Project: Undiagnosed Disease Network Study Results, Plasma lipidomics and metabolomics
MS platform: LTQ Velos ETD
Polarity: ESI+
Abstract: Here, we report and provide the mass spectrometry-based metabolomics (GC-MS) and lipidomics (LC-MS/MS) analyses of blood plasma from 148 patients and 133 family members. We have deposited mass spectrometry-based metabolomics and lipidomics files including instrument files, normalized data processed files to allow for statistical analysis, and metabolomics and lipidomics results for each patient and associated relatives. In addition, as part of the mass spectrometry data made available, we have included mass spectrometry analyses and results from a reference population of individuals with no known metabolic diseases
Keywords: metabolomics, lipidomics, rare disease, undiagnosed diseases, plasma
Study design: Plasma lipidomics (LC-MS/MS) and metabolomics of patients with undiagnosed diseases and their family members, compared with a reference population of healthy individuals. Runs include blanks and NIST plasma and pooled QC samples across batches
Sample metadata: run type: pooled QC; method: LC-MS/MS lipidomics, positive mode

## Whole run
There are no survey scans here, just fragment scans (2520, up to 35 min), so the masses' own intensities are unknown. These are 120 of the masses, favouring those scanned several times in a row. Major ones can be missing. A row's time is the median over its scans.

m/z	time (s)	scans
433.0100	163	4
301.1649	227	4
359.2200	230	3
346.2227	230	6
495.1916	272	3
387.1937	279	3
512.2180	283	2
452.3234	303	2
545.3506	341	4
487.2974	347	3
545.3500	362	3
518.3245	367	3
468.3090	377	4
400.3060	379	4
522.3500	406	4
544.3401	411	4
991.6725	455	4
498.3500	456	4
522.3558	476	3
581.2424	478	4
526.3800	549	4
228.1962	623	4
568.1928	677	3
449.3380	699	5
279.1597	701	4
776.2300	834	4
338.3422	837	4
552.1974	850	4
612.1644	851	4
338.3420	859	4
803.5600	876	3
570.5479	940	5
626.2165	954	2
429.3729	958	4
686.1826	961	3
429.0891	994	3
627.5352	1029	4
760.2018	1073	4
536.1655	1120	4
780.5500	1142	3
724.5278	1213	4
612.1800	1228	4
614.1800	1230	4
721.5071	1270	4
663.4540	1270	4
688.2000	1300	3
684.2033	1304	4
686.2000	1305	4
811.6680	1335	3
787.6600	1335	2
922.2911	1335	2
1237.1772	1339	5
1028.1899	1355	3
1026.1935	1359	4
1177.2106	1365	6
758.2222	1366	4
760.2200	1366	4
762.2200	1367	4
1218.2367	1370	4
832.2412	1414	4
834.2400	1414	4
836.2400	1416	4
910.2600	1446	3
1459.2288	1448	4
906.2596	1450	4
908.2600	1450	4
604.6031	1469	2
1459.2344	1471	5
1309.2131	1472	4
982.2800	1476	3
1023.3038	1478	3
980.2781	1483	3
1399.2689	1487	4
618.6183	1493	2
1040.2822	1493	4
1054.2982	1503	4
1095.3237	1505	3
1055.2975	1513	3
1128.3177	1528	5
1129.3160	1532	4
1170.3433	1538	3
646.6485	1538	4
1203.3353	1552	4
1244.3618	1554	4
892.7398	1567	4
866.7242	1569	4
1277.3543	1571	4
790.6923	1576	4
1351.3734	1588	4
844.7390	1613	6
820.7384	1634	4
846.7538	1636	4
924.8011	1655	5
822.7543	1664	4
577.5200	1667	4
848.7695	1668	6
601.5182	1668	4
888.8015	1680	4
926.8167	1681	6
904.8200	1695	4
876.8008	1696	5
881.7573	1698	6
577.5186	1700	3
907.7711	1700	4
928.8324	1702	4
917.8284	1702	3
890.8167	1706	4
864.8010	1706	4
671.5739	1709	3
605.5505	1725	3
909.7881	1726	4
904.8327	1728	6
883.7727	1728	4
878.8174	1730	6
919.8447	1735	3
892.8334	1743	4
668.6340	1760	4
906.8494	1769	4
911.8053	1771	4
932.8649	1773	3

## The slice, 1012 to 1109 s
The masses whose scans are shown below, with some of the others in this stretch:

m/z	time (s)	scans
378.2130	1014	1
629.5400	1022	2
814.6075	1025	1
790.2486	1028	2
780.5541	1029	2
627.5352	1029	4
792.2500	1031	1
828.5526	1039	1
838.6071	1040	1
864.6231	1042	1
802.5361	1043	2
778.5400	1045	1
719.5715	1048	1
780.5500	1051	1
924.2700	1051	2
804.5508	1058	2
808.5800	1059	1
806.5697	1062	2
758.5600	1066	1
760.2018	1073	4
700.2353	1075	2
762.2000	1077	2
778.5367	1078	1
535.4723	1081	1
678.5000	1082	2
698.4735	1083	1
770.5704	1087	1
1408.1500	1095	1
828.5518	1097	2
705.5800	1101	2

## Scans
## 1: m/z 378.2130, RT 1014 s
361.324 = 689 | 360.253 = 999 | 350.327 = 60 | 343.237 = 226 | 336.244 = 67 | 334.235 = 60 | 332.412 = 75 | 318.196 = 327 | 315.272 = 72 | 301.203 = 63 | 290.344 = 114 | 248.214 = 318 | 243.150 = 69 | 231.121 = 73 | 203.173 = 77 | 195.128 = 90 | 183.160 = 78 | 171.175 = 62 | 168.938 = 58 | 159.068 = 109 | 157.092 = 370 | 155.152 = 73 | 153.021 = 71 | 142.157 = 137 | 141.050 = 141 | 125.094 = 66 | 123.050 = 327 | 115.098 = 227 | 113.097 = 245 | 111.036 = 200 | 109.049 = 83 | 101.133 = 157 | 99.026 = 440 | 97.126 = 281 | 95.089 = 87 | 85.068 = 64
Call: Small ions: 115.098 C4H11N4+, 113.097 C7H13O+, 109.049 C3H9O4+, 101.133 C7H17+.

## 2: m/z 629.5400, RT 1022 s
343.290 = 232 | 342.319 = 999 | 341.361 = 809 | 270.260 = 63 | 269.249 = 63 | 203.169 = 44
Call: Tentative composition C41H71O4+. What was isolated is the M+2 isotope of that ion.

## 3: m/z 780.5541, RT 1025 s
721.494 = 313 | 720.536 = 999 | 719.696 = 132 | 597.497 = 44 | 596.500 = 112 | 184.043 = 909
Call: Likely the lipid PC 36:5 (C44H78NO8P, [M+H]+).
Peak assignments:
720.536: C42H75NO6P+ loss of C2H4O2
596.500: C32H71NO6P+

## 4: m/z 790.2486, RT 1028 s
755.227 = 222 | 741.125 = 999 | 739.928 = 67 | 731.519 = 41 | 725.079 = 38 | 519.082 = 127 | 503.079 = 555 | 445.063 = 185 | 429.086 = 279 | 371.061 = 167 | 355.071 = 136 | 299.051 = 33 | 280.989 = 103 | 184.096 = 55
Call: Likely siloxane background ion. This scan alone may not settle the call.

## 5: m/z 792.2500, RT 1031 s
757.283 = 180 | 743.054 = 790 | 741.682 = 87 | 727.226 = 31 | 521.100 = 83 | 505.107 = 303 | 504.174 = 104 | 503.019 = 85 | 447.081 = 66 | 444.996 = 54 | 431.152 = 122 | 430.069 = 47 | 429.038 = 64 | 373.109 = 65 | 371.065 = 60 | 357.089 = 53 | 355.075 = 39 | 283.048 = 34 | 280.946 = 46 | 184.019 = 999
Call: Likely siloxane background ion. This scan alone may not settle the call.

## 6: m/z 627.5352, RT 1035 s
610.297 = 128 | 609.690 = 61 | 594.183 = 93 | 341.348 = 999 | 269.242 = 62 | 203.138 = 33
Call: Ion formula C41H71O4+; adduct and structure open. This scan alone may not settle the call. Some main peaks are unassigned, so the spectrum may be mixed.

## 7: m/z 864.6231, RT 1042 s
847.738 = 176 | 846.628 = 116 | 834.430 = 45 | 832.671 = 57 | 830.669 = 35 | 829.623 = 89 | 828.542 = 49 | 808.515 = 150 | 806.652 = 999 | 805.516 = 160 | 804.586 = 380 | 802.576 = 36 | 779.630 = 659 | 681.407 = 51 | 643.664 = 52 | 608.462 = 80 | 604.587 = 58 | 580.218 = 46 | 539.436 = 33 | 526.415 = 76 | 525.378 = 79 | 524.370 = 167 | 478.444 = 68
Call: Tentative composition C46H90NO11S+. This scan alone may not settle the call.
Peak assignments:
604.587: C40H78NS+
525.378: C30H53O7+
478.444: C31H60NS+

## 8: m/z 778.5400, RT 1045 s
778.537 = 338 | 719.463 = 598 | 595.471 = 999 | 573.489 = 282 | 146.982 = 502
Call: Tentative composition C42H78NNaO8P+. Class: Glycerophospholipids.
Peak assignments:
778.537: precursor
719.463: C39H69NaO8P+ loss of C3H9N
146.982: C2H5NaO4P+

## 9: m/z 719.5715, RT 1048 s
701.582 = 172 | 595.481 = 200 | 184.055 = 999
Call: Tentative composition C39H80N2O7P+. This scan alone may not settle the call. Some main peaks are unassigned, so the spectrum may be mixed.

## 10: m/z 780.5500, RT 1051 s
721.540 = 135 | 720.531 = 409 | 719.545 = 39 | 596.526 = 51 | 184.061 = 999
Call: Likely the lipid PC 36:5 (C44H78NO8P, [M+H]+).
Peak assignments:
721.540: C42H76NO6P+•
720.531: C42H75NO6P+ loss of C2H4O2
596.526: C36H70NO5+
184.061: C8H10NO4+

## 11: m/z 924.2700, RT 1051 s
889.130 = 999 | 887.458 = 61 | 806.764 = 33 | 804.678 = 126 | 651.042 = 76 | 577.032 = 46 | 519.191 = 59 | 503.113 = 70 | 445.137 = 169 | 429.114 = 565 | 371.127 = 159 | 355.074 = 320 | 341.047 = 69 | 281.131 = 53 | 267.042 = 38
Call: Likely siloxane background ion. This scan alone may not settle the call.

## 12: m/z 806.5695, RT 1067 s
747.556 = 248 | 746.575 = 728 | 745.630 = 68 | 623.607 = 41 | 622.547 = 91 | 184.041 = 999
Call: Tentative composition C46H81NO8P+.

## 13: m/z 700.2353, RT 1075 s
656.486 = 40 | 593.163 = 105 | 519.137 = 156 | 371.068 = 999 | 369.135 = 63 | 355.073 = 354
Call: Likely siloxane background ion. This scan alone may not settle the call.

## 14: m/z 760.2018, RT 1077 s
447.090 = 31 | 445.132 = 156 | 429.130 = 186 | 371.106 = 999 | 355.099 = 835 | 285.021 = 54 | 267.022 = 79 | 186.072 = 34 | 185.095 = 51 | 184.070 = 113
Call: Likely siloxane background ion. This scan alone may not settle the call.

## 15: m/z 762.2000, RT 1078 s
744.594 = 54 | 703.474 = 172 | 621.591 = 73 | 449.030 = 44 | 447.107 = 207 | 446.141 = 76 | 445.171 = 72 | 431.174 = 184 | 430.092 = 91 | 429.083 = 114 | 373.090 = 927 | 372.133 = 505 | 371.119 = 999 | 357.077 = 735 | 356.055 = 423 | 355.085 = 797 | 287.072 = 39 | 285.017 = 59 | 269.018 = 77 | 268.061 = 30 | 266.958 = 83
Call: Likely siloxane background ion. This scan alone may not settle the call.

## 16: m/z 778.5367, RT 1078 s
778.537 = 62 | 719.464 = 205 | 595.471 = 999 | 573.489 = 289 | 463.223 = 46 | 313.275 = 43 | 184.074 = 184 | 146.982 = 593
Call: Tentative composition C42H78NNaO8P+.
Peak assignments:
778.537: precursor
719.464: C39H69NaO8P+ loss of C3H9N
463.223: C23H37NaO6P+
313.275: C19H37O3+
146.982: C2H5NaO4P+

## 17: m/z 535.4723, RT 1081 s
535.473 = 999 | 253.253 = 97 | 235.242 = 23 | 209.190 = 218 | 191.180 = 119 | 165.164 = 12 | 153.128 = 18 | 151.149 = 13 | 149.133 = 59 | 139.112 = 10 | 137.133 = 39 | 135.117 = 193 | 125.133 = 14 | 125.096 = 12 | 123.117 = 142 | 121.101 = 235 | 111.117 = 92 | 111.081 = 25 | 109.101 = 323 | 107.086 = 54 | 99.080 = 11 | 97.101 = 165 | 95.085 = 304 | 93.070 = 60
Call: Tentative composition C34H63O4+.
Peak assignments:
535.473: precursor
253.253: C17H33O+
235.242: C17H31+
209.190: C14H25O+
191.180: C14H23+
153.128: C10H17O+
151.149: C11H19+
149.133: C11H17+
137.133: C10H17+
135.117: C10H15+
125.133: C9H17+
123.117: C9H15+
121.101: C9H13+
111.117: C8H15+
111.081: C7H11O+
109.101: C8H13+
107.086: C8H11+
97.101: C7H13+
95.085: C7H11+
93.070: C7H9+

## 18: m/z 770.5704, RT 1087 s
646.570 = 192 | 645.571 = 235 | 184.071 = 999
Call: Ion formula C43H81NO8P+; adduct and structure open.

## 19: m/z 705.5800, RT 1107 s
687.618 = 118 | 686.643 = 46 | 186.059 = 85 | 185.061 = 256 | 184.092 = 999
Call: Tentative composition C40H82O7P+. This scan alone may not settle the call. Some main peaks are unassigned, so the spectrum may be mixed.

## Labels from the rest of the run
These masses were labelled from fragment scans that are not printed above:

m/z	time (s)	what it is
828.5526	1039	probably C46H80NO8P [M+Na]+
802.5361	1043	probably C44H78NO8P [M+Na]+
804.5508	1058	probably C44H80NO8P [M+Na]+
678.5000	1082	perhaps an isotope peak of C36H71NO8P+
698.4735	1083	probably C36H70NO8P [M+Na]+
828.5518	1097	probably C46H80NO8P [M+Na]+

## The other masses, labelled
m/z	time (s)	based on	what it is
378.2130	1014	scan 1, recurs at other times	unknown (perhaps background, or a peak's tail)
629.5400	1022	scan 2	perhaps an isotope peak of C41H71O4+
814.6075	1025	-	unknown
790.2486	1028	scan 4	probably a siloxane background ion
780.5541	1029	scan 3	likely PC 36:5, C44H78NO8P [M+H]+
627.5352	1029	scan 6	probably C41H71O4+ (the spectrum may be mixed)
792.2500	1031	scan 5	probably a siloxane background ion
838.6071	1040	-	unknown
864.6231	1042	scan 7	tentatively C46H90NO11S+
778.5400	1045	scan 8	tentatively C42H78NNaO8P+
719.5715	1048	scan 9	tentatively C39H80N2O7P+ (the spectrum may be mixed)
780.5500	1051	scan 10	likely PC 36:5, C44H78NO8P [M+H]+
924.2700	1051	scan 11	probably a siloxane background ion
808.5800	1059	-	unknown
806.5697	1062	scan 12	tentatively C46H81NO8P+
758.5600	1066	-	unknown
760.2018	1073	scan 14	probably a siloxane background ion
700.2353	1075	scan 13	probably a siloxane background ion
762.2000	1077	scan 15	probably a siloxane background ion
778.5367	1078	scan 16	tentatively C42H78NNaO8P+
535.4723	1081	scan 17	tentatively C34H63O4+
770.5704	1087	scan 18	probably C43H81NO8P+
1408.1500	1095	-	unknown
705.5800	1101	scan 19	tentatively C40H82O7P+ (the spectrum may be mixed)